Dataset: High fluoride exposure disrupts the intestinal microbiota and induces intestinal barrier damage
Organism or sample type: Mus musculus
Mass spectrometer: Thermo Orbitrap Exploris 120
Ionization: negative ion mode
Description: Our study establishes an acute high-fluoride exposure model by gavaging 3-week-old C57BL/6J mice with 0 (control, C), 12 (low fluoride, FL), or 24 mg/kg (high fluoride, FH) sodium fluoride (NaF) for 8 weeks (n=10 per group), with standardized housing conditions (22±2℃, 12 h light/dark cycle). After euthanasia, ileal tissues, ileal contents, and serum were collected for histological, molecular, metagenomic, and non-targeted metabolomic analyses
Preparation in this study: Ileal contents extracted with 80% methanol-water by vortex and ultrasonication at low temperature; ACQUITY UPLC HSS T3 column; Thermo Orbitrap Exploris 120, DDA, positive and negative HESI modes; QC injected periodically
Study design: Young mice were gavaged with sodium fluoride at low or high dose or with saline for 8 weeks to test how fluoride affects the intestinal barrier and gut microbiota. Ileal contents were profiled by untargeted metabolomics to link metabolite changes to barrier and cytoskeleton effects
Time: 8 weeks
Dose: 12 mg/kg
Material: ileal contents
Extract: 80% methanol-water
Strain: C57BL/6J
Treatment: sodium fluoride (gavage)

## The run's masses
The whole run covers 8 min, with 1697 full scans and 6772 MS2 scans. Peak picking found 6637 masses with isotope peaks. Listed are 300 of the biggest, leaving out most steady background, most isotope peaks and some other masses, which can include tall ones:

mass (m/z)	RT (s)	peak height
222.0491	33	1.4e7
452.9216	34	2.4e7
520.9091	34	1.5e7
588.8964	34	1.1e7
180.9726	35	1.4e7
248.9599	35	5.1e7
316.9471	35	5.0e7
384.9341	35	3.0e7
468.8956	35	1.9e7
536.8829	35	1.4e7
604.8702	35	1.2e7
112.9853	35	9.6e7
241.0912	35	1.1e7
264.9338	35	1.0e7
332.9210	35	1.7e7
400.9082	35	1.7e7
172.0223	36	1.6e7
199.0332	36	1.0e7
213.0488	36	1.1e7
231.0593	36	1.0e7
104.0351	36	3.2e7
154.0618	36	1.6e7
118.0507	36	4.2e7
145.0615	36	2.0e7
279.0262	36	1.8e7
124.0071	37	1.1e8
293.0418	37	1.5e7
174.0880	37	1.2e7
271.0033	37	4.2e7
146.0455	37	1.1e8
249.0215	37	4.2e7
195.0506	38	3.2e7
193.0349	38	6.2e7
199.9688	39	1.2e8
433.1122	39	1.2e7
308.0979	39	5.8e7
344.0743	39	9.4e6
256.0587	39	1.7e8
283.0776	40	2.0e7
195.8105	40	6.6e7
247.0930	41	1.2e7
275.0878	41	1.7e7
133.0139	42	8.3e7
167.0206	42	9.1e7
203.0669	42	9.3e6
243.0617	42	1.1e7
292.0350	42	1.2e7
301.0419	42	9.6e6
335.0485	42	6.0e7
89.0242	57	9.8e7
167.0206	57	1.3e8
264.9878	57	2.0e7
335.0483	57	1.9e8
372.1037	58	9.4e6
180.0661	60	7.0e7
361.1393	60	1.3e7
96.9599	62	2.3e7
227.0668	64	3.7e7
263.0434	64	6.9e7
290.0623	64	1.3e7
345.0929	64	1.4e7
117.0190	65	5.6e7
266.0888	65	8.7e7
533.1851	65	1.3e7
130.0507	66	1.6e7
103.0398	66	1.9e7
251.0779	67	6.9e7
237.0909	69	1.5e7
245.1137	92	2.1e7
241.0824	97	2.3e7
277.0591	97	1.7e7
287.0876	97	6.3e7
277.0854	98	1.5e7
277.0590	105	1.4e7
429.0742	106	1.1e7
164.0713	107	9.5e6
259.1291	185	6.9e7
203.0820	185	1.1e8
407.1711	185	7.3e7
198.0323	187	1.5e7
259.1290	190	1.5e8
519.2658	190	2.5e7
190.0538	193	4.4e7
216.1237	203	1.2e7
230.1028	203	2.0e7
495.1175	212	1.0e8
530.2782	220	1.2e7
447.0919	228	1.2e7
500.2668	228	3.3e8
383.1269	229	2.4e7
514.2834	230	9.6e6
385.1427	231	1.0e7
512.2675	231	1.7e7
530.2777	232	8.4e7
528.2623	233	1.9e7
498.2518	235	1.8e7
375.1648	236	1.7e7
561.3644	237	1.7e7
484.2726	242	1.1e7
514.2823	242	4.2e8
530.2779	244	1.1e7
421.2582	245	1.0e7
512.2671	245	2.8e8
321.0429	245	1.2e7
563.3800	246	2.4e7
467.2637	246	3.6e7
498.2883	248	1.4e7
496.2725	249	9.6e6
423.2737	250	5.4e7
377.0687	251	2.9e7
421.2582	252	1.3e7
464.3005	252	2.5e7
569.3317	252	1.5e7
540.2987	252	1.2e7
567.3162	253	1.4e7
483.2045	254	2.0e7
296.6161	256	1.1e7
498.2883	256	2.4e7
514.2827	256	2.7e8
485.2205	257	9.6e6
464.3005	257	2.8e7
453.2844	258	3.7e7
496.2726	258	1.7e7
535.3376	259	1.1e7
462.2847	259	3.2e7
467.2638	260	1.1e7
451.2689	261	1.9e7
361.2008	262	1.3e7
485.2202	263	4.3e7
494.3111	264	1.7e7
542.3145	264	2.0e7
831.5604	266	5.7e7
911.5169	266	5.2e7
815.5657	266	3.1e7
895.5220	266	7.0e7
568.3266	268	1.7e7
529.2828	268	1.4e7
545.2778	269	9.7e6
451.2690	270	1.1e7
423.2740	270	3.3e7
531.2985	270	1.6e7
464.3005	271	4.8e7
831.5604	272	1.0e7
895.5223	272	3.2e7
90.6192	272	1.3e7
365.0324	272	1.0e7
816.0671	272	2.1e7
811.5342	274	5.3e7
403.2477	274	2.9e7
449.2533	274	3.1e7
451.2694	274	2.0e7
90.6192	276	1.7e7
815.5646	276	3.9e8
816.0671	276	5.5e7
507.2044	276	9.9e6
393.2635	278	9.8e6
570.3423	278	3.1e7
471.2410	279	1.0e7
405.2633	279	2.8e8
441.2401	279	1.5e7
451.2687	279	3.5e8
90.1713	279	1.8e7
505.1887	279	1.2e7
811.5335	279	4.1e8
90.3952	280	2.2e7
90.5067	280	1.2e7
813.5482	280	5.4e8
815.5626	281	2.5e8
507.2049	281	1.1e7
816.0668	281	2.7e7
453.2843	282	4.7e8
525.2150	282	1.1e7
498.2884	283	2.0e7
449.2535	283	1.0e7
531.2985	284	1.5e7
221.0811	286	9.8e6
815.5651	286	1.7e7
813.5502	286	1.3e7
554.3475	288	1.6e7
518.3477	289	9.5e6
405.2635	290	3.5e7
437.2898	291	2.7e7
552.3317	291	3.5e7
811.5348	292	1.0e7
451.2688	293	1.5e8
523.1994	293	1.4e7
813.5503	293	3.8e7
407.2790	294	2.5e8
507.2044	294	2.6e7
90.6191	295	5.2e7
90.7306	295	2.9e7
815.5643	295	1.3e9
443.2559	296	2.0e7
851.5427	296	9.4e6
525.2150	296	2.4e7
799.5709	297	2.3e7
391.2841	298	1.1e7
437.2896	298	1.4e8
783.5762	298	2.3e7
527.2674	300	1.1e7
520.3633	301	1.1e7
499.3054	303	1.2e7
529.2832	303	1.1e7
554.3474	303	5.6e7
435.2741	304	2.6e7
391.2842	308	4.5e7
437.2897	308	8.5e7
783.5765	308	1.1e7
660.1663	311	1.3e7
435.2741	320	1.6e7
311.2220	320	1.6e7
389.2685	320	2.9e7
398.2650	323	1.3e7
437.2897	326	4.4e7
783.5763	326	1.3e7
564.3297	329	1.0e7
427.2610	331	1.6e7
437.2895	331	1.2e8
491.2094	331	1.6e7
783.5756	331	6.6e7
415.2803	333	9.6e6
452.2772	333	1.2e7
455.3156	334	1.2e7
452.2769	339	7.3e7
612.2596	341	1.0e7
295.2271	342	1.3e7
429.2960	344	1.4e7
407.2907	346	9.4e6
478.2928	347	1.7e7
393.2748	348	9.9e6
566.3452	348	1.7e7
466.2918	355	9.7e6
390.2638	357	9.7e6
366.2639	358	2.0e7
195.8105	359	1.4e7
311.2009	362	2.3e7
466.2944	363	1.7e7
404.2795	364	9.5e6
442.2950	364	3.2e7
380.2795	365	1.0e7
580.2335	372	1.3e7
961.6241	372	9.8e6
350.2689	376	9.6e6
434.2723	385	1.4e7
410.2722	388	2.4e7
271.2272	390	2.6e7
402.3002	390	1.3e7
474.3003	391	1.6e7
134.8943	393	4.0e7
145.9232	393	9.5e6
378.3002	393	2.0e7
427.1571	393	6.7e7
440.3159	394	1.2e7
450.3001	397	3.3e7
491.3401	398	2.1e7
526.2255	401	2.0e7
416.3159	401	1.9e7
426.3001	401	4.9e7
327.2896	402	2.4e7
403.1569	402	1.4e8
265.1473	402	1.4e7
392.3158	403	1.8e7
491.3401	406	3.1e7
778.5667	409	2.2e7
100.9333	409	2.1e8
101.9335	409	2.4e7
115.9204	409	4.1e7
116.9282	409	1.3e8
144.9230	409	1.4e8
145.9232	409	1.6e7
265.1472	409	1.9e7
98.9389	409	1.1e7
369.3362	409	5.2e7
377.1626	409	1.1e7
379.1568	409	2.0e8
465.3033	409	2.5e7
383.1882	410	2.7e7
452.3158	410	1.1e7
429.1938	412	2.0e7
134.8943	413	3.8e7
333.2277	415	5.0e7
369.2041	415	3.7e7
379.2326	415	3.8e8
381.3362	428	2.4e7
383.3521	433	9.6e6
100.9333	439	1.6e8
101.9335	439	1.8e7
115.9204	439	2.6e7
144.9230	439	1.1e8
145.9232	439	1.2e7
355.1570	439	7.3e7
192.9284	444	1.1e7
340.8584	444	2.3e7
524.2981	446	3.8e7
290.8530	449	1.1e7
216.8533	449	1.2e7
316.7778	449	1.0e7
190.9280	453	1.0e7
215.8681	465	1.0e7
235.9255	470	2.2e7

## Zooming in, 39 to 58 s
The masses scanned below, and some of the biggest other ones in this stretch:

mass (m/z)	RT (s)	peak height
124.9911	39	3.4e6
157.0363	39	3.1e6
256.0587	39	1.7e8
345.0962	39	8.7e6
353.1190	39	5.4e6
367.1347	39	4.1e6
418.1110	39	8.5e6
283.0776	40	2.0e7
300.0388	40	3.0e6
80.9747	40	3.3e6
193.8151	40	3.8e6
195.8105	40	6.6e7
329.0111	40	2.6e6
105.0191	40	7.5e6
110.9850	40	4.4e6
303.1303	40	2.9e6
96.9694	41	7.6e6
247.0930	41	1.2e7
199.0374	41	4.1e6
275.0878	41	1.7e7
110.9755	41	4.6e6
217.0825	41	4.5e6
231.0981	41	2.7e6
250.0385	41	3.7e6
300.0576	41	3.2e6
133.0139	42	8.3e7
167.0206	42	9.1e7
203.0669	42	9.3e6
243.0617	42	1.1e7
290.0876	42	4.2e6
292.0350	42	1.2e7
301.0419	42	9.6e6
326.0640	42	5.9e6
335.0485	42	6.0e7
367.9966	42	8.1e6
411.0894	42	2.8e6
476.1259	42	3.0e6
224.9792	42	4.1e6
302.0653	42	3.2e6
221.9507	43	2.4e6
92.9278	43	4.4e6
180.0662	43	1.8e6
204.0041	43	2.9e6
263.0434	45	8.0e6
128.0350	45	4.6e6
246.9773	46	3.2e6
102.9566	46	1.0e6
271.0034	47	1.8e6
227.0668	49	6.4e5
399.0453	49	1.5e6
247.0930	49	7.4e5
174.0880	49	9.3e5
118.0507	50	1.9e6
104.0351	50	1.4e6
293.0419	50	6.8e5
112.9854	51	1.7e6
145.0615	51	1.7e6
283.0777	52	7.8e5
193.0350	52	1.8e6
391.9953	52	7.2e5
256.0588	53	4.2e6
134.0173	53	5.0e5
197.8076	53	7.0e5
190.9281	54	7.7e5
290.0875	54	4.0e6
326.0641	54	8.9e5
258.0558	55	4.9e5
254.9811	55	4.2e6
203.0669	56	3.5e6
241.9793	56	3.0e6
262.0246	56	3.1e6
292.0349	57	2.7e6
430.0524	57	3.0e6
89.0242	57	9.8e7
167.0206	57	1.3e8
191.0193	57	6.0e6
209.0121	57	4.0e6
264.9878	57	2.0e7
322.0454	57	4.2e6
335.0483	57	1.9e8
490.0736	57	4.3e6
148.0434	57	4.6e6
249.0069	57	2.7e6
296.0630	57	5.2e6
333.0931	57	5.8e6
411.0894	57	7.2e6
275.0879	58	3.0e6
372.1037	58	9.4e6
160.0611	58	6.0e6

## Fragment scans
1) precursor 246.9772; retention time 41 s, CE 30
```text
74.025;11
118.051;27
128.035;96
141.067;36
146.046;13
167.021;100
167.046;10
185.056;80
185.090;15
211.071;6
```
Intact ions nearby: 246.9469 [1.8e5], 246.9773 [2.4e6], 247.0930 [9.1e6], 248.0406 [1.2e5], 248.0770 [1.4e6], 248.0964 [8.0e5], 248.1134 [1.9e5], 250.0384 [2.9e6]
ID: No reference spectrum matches. No formula scored well. Losses from the precursor: SO3 to 167.021. The spectrum may be mixed.

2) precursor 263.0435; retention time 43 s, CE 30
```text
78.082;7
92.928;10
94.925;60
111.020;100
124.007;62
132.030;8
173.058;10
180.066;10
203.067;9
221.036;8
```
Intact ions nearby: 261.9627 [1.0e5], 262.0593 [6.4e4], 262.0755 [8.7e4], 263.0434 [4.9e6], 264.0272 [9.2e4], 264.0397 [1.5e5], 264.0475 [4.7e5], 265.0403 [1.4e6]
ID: [M+Cl]- of C9H12N2O5; best candidate, uncertain: deoxyuridine, O=c1ccn(C2CC(O)C(CO)O2)c(=O)[nH]1.

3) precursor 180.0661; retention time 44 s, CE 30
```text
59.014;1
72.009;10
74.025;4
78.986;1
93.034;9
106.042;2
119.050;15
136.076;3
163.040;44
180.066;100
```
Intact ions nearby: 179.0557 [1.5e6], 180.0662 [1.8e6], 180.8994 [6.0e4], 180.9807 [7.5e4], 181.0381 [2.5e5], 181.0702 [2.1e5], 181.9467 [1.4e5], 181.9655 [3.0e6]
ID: Elutes with scan 2, which has this ion among its fragments, so it may be a piece formed before the scan. Going by this scan only: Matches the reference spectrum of Tyrosine. Formula C9H11NO3, ion [M-H]-, structure NC(Cc1ccc(O)cc1)C(=O)O. Isomers are not excluded.
Peaks: 180.066: precursor; 163.040: C9H7O3- (NH3 lost); 136.076: C8H10NO- (CO2 lost); 119.050: C8H7O- (CH3NO2 lost); 93.034: C6H5O- (C3H5NO2 lost); 74.025: C2H4NO2- glycinate; 72.009: C2H2NO2-

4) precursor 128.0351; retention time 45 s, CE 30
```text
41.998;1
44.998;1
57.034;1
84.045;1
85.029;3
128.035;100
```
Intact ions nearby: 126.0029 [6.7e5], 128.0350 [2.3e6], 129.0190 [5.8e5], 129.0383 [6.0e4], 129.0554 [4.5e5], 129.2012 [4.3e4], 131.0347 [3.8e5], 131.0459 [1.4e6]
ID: Ion formula C5H6NO3-; adduct and structure open. May be an in-source fragment. Estimated probability 1.00.
Peaks: 128.035: precursor; 85.029: C4H5O2- (HNCO lost); 84.045: C4H6NO- (CO2 lost); 57.034: C3H5O- (C2HNO2 lost); 44.998: CHO2- (C4H5NO lost); 41.998: CNO- (C4H6O2 lost)

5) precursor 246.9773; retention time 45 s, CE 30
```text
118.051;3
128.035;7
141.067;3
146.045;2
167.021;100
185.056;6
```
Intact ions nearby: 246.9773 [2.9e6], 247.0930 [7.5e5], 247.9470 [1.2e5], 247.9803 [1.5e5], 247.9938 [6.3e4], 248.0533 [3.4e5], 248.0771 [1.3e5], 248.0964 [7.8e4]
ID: Ion formula C5H3N4O6S-; adduct and structure open. Estimated probability 0.99.
Peaks: 167.021: C5H3N4O3- (SO3 lost)

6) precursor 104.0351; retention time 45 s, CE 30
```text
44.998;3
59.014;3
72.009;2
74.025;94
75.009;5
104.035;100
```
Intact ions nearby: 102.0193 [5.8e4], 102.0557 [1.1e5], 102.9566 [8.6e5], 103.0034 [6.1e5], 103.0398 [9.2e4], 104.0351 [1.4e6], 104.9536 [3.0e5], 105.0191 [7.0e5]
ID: Ion formula C3H6NO3-; adduct and structure open. Estimated probability 1.00.
Peaks: 104.035: precursor; 75.009: C2H3O3- (CH3N lost); 74.025: C2H4NO2- (CH2O lost)

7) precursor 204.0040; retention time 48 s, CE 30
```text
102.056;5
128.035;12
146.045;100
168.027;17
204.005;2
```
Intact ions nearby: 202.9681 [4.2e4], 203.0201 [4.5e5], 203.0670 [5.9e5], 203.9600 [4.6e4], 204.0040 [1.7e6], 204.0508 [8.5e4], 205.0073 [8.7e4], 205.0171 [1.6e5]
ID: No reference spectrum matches. No formula scored well. Losses from the precursor: HCl to 168.027.

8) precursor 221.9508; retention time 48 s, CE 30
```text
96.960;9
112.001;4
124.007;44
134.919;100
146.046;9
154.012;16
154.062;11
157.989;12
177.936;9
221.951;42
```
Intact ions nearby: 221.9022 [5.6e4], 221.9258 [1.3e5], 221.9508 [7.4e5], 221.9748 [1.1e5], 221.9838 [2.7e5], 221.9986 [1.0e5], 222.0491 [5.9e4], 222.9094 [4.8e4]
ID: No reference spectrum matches. No formula scored well. The spectrum may be mixed.

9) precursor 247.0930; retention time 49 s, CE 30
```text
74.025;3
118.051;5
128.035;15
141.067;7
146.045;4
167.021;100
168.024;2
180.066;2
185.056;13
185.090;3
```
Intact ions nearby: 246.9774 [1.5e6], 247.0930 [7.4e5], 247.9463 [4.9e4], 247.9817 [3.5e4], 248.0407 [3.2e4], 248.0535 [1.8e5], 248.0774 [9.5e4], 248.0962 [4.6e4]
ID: Best ion formula, uncertain: C9H15N2O6-. Some main peaks are unassigned, so the spectrum may be mixed. The spectrum may be mixed.

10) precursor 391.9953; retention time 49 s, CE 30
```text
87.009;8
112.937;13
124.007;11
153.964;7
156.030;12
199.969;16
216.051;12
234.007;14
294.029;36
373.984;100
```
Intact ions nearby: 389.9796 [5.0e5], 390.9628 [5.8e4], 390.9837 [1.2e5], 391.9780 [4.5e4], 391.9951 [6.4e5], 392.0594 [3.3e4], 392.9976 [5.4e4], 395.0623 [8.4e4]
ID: Best ion formula, uncertain: C9H14NO12S2-. Estimated probability 0.56.
Peaks: 373.984: C9H12NO11S2- (H2O lost); 234.007: C7H8NO6S-; 216.051: C8H10NO6-; 199.969: C3H6NO5S2-; 156.030: C6H6NO4-; 124.007: C2H6NO3S-; 112.937: HO3S2-; 87.009: C3H3O3-

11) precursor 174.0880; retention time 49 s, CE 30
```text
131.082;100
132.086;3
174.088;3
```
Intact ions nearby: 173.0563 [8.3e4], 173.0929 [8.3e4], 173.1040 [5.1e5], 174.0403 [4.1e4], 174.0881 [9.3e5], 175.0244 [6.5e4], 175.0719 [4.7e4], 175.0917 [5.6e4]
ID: [M-H]- of C6H13N3O3, probably Citrulline, NC(=O)NCCCC(N)C(=O)O. Estimated probability 0.75.
Candidates for C6H13N3O3 [M-H]-, with the chance of each: Citrulline, NC(=O)NCCCC(N)C(=O)O (0.75); not listed (0.25)
Peaks: 174.088: precursor; 131.082: C5H11N2O2- (HNCO lost)

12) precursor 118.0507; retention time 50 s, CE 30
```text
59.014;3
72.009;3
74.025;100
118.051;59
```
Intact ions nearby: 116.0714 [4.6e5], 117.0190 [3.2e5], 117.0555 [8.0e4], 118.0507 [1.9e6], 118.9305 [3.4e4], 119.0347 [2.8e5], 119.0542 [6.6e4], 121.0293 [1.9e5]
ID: [M-H]- of C4H9NO3; best candidate, uncertain: threonine, CC(O)C(N)C(=O)O. Estimated probability 0.70. Likely class: Carboxylic acids and derivatives.
Candidates for C4H9NO3 [M-H]-, with the chance of each: threonine, CC(O)C(N)C(=O)O (0.70); not listed (0.30)
Peaks: 118.051: precursor; 74.025: C2H4NO2- (C2H4O lost)

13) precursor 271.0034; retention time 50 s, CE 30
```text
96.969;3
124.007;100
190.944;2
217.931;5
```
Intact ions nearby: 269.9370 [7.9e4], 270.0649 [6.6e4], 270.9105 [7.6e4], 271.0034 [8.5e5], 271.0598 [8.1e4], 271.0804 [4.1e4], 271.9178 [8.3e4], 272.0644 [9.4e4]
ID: Best ion formula, uncertain: C4H12N2NaO6S2-. Another ion of the same compound would help confirm this. Estimated probability 0.87.
Peaks: 124.007: C2H6NO3S-

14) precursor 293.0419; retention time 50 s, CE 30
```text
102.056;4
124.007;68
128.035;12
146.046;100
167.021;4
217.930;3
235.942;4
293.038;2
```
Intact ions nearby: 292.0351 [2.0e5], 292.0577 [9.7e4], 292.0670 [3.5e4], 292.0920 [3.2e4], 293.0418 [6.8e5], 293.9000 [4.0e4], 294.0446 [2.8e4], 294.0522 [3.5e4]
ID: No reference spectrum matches. No formula scored well.

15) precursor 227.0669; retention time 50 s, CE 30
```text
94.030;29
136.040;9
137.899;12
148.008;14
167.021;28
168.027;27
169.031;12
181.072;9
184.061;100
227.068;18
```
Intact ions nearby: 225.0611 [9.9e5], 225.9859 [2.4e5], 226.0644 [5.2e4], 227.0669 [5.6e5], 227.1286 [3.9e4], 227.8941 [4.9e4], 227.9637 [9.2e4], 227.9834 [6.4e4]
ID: [M-H]- of C9H12N2O5; a weak lead is deoxyuridine, O=c1ccn(C2CC(O)C(CO)O2)c(=O)[nH]1 or something close to it. Estimated probability 0.60.
Candidates for C9H12N2O5 [M-H]-, with the chance of each: deoxyuridine, O=c1ccn(C2CC(O)C(CO)O2)c(=O)[nH]1 (0.39); O=c1ccn(C2COC(CO)C2O)c(=O)[nH]1 (0.06); not listed (0.55)
Peaks: 227.068: precursor; 184.061: C8H10NO4- (HNCO lost); 136.040: C7H6NO2- (C2H5NO3 lost); 94.030: C5H4NO-

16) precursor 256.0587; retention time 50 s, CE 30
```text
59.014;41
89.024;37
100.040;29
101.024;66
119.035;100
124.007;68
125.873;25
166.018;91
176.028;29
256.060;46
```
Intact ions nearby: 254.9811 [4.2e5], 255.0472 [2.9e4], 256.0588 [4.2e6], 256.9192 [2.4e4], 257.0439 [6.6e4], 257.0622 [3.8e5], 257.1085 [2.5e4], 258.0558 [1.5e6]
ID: [M+Cl]- of C8H15NO6; a weak lead is N-acetylglucosamine, CC(=O)NC1C(O)OC(CO)C(O)C1O or something close to it. Estimated probability 0.57.
Candidates for C8H15NO6 [M+Cl]-, with the chance of each: N-acetylglucosamine, CC(=O)NC1C(O)OC(CO)C(O)C1O (0.35); N-Acetyl-D-Mannosamine, CC(=O)NC(C=O)C(O)C(O)C(O)CO (0.15); CN(C=O)C1C(O)OC(CO)C(O)C1O (0.04); not listed (0.46)
Peaks: 256.060: precursor; 119.035: C4H7O4-; 101.024: C4H5O3-; 100.040: C4H6NO2-; 89.024: C3H5O3-; 59.014: C2H3O2-

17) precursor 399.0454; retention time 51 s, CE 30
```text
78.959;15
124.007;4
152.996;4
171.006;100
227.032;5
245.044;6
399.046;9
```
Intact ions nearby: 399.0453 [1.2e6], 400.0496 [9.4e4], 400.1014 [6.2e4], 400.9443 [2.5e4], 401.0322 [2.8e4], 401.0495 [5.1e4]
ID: [M-H]- of C9H22O13P2; best candidate, uncertain: bis(glycerophospho)glycerol, O=P(O)(OCC(O)CO)OCC(O)COP(=O)(O)OCC(O)CO. Estimated probability 0.64.
Candidates for C9H22O13P2 [M-H]-, with the chance of each: bis(glycerophospho)glycerol, O=P(O)(OCC(O)CO)OCC(O)COP(=O)(O)OCC(O)CO (0.64); O=P(O)(OCC(O)CO)OP(=O)(OCC(O)CO)OCC(O)CO (0.03); not listed (0.33)
Peaks: 399.046: precursor; 227.032: C6H12O7P-; 171.006: C3H8O6P-; 152.996: C3H6O5P-; 78.959: O3P-

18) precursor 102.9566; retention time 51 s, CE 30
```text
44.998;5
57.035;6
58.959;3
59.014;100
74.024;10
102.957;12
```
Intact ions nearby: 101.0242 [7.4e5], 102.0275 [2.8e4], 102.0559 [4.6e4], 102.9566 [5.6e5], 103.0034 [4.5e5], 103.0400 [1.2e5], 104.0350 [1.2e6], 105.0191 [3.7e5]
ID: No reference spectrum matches. No formula scored well. The spectrum may be mixed.

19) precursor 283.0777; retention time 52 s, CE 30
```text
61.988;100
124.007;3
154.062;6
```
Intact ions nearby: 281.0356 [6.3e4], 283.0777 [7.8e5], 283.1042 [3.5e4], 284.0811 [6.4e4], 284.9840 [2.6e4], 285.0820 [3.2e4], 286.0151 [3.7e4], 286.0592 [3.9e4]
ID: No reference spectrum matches. Formula candidates: C8H15N2O9- 0.66.

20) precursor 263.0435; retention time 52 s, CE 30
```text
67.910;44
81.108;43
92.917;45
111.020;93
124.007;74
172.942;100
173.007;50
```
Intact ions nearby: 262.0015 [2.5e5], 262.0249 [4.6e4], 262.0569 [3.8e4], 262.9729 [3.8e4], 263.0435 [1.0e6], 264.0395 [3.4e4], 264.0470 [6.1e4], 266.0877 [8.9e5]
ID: Ion formula C9H12ClN2O5-; adduct and structure open. This scan alone may not settle the call. Some main peaks are unassigned, so the spectrum may be mixed.

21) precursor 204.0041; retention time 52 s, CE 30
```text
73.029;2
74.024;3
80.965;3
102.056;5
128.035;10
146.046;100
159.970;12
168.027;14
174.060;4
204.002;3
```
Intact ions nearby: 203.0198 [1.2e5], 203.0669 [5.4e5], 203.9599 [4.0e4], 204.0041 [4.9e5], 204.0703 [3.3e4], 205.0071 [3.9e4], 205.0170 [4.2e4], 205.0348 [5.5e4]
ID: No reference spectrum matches. No formula scored well. Losses from the precursor: HCl to 168.027.

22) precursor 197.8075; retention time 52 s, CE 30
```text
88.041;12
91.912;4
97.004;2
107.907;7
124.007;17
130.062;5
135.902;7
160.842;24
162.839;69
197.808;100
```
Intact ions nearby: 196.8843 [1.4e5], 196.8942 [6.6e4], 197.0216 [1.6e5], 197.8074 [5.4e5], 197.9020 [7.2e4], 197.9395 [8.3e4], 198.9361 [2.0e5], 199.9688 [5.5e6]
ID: Likely inorganic or metal-containing ion. Estimated probability 0.80.

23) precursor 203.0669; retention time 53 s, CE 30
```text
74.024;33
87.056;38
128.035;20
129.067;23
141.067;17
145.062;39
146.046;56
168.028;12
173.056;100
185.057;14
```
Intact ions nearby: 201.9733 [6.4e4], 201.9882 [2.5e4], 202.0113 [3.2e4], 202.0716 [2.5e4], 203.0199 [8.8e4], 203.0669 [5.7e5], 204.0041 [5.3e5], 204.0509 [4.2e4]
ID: [M-H]- of C7H12N2O5; a weak lead is 2-[[(2S)-2-acetamido-3-hydroxypropanoyl]amino]acetic acid, CC(=O)NC(CO)C(=O)NCC(=O)O or something close to it. Estimated probability 0.52.
Peaks: 185.057: C7H9N2O4- (H2O lost); 173.056: C6H9N2O4- (CH2O lost); 146.046: C5H8NO4- (C2H3NO lost); 145.062: C5H9N2O3- (C2H2O2 lost); 141.067: C6H9N2O2- (CH2O3 lost); 129.067: C5H9N2O2- (C2H2O3 lost); 128.035: C5H6NO3- (C2H5NO2 lost); 87.056: C3H7N2O-; 74.024: C2H4NO2-

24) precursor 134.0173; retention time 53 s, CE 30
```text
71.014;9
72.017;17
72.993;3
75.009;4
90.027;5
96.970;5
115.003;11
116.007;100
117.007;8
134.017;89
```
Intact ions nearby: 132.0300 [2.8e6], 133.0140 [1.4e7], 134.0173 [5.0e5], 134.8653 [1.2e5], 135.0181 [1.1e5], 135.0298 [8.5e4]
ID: Ion formula C4H5O5-; adduct and structure open. What was isolated is the M+1 isotope of that ion.

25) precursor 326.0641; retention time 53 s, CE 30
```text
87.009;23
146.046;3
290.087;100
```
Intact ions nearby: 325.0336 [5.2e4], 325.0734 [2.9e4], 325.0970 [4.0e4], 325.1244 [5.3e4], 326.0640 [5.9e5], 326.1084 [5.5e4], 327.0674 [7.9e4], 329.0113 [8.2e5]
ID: Likely formula C11H17NO8 ([M+Cl]-, ion C11H17ClNO8-). Estimated probability 0.95.
Candidates for C11H17NO8 [M+Cl]-, with the chance of each: 5-N-Acetyl-2-deoxy-2,3-didehydro-neuraminic acid, CC(=O)NC1C(O)C=C(C(=O)O)OC1C(O)C(O)CO (0.47); N-acetyl-2,7-anhydro-alpha-neuraminic acid, CC(=O)NC1C(O)CC2(C(=O)O)OC(C(O)CO)C1O2 (0.13); CC(=O)NC1C2CC(O)(C(=O)O)OC1C(O)C(CO)O2 (0.07); CC(=O)NC1C(O)CC2(O)OC1C(C(O)CO)OC2=O (0.04); not listed (0.29)
Peaks: 290.087: C11H16NO8- (HCl lost); 87.009: C3H3O3-

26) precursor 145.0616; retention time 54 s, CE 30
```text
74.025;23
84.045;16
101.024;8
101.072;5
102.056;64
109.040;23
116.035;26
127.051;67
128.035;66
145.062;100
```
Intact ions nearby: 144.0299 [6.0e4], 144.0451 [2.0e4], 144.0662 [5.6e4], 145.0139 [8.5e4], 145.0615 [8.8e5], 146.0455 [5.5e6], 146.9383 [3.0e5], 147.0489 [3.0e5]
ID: [M-H]- of C5H10N2O3; best candidate, uncertain: Glutamine, NC(=O)CCC(N)C(=O)O. Estimated probability 0.58. Likely class: Carboxylic acids and derivatives.
Candidates for C5H10N2O3 [M-H]-, with the chance of each: Glutamine, NC(=O)CCC(N)C(=O)O (0.58); not listed (0.42)
Peaks: 145.062: precursor; 128.035: C5H6NO3- (NH3 lost); 127.051: C5H7N2O2- (H2O lost); 116.035: C4H6NO3- (CH3N lost); 109.040: C5H5N2O- (2 H2O lost); 102.056: C4H8NO2- (HNCO lost); 101.072: C4H9N2O- (CO2 lost); 101.024: C4H5O3- (CH4N2 lost); 84.045: C4H6NO- (CH3NO2 lost); 74.025: C2H4NO2- (C3H5NO lost)

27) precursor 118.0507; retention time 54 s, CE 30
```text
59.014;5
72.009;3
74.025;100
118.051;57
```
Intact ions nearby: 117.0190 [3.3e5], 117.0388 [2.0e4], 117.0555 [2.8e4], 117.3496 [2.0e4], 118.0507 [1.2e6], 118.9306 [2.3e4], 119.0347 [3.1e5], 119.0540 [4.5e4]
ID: [M-H]- of C4H9NO3; best candidate, uncertain: threonine, CC(O)C(N)C(=O)O. Estimated probability 0.70.
Candidates for C4H9NO3 [M-H]-, with the chance of each: threonine, CC(O)C(N)C(=O)O (0.70); not listed (0.30)
Peaks: 118.051: precursor; 74.025: C2H4NO2- (C2H4O lost); 59.014: C2H3O2- (C2H5NO lost)

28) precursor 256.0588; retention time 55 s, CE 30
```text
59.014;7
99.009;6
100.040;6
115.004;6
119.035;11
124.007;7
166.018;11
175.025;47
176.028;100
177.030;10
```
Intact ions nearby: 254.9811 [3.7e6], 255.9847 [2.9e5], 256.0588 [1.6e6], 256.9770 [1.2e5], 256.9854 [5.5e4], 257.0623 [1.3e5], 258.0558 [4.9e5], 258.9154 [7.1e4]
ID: Ion formula C8H15ClNO6-; adduct and structure open. This scan alone may not settle the call. Some main peaks are unassigned, so the spectrum may be mixed.

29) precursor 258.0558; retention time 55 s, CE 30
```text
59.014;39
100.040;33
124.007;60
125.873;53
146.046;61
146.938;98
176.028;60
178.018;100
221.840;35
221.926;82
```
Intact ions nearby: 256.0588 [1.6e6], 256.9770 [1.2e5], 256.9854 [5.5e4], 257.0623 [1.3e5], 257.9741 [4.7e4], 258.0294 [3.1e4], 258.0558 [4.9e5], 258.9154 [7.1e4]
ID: Ion formula C8H15ClNO6-; adduct and structure open. What was isolated is the M+2 isotope of that ion.

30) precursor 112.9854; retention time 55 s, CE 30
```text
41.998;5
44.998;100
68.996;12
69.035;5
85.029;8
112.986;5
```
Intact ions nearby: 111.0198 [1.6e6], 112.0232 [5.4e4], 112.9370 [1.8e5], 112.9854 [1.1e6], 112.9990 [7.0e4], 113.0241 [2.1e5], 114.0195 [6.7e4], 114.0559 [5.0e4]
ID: Likely formula C2HF3O2 ([M-H]-, ion C2F3O2-). Some main peaks are unassigned, so the spectrum may be mixed.

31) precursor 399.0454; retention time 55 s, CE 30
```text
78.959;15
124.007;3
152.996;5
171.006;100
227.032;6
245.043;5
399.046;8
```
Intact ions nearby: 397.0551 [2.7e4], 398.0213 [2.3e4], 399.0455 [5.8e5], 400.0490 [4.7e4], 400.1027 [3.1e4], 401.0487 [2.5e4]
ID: [M-H]- of C9H22O13P2; best candidate, uncertain: bis(glycerophospho)glycerol, O=P(O)(OCC(O)CO)OCC(O)COP(=O)(O)OCC(O)CO. Estimated probability 0.64.
Candidates for C9H22O13P2 [M-H]-, with the chance of each: bis(glycerophospho)glycerol, O=P(O)(OCC(O)CO)OCC(O)COP(=O)(O)OCC(O)CO (0.64); O=P(O)(OCC(O)CO)OP(=O)(OCC(O)CO)OCC(O)CO (0.03); not listed (0.33)
Peaks: 399.046: precursor; 245.043: C6H14O8P-; 227.032: C6H12O7P-; 171.006: C3H8O6P-; 152.996: C3H6O5P-; 78.959: O3P-

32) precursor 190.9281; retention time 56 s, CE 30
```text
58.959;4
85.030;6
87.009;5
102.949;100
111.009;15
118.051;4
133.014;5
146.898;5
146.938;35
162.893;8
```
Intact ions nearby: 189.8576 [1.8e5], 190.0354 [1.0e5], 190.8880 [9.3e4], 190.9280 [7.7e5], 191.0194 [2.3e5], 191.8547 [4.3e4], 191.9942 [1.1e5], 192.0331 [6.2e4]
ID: Likely inorganic or metal-containing ion. Estimated probability 0.80.

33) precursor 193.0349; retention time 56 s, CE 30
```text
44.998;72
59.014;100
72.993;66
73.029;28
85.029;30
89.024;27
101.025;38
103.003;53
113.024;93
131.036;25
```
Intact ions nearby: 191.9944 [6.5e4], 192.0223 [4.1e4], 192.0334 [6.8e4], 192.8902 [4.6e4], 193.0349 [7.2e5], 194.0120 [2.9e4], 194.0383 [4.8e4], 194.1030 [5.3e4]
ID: Ion formula C6H9O7-; adduct and structure open. Estimated probability 1.00. Likely class: Organooxygen compounds.
Peaks: 131.036: C5H7O4- (CH2O3 lost); 113.024: C5H5O3- (CH4O4 lost); 103.003: C3H3O4- (C3H6O3 lost); 101.025: C4H5O3- (C2H4O4 lost); 89.024: C3H5O3-; 85.029: C4H5O2-; 73.029: C3H5O2-; 72.993: C2HO3-; 59.014: C2H3O2-; 44.998: CHO2-

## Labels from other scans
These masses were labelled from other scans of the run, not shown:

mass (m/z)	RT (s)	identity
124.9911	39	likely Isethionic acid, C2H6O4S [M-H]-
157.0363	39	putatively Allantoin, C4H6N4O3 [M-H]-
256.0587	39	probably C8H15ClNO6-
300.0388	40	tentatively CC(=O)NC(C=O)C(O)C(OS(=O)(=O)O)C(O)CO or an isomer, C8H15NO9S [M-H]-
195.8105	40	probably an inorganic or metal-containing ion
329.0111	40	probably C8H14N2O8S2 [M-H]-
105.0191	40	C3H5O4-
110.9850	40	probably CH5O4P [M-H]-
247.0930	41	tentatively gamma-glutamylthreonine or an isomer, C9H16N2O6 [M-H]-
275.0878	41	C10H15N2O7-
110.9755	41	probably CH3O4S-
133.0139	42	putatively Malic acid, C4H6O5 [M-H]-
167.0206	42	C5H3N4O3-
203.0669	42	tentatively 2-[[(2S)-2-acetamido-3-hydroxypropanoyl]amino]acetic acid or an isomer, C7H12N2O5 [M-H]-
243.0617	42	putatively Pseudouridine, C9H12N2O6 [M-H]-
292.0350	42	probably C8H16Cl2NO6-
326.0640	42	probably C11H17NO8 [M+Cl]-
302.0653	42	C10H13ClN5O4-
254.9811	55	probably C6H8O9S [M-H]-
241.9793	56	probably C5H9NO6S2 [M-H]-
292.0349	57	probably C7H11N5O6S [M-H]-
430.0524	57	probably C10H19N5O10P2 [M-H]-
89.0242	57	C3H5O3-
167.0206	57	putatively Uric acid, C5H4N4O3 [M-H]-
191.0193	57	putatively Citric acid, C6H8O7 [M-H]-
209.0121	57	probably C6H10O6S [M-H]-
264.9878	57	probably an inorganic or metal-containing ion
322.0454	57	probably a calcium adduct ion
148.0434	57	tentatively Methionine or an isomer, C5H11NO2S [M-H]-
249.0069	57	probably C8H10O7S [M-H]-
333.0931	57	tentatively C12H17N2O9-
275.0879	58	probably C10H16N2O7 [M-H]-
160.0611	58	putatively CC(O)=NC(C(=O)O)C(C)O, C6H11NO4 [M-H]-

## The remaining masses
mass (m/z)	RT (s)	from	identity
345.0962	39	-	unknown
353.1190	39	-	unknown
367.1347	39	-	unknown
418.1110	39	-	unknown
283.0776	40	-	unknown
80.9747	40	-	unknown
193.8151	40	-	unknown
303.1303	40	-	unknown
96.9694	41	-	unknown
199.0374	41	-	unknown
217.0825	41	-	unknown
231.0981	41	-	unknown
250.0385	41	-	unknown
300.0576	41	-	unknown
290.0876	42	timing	probably [M-H]- of the molecule that gives 326.0640 (C11H17NO8)
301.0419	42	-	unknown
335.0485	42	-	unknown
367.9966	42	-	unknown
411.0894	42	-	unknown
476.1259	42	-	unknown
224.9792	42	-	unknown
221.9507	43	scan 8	unknown
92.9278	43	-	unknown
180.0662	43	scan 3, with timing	putatively Tyrosine, C9H11NO3 [M-H]-, though it may just be an in-source fragment of the molecule that gives 263.0434 (tentatively deoxyuridine)
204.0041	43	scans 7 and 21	unknown
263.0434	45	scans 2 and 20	tentatively deoxyuridine, C9H12N2O5 [M+Cl]-
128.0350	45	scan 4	C5H6NO3-
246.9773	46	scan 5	C5H3N4O6S-
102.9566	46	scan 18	unknown
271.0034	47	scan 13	tentatively C4H12N2NaO6S2-
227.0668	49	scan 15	tentatively deoxyuridine or an isomer, C9H12N2O5 [M-H]-
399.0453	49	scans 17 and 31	tentatively bis(glycerophospho)glycerol, C9H22O13P2 [M-H]-
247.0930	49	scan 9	tentatively C9H15N2O6- (the spectrum may be mixed)
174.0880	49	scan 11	likely Citrulline, C6H13N3O3 [M-H]-
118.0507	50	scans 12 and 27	tentatively threonine, C4H9NO3 [M-H]-
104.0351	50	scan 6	C3H6NO3-
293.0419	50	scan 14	unknown
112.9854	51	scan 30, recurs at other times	probably C2HF3O2 [M-H]- (the spectrum may be mixed) (perhaps background, or a peak's tail)
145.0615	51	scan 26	tentatively Glutamine, C5H10N2O3 [M-H]-
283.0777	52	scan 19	unknown
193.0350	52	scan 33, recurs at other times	C6H9O7- (perhaps background, or a peak's tail)
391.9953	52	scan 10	tentatively C9H14NO12S2-
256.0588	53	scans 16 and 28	tentatively N-acetylglucosamine or an isomer, C8H15NO6 [M+Cl]-
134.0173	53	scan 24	perhaps an isotope peak of C4H5O5-
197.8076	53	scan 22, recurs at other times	probably an inorganic or metal-containing ion (perhaps background, or a peak's tail)
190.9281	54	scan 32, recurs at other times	probably an inorganic or metal-containing ion (perhaps background, or a peak's tail)
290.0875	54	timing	probably [M-H]- of the molecule that gives 326.0641 (C11H17NO8)
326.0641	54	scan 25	probably C11H17NO8 [M+Cl]-
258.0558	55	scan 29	perhaps an isotope peak of C8H15ClNO6-
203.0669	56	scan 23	tentatively 2-[[(2S)-2-acetamido-3-hydroxypropanoyl]amino]acetic acid or an isomer, C7H12N2O5 [M-H]-
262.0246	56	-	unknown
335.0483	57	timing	probably [2M-H]- of the molecule that gives 167.0206 (putatively Uric acid)
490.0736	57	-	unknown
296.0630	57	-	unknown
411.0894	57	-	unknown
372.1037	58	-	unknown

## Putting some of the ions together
- At 42 s, 2 masses probably come from one molecule, C11H17NO8: 326.0640 [M+Cl]- and 290.0876 [M-H]-.
- At 54 s, 2 masses probably come from one molecule, C11H17NO8: 326.0641 [M+Cl]- and 290.0875 [M-H]-.
- At 57 s, 2 masses probably come from one molecule, putatively Uric acid (C5H4N4O3): 167.0206 [M-H]- and 335.0483 [2M-H]-.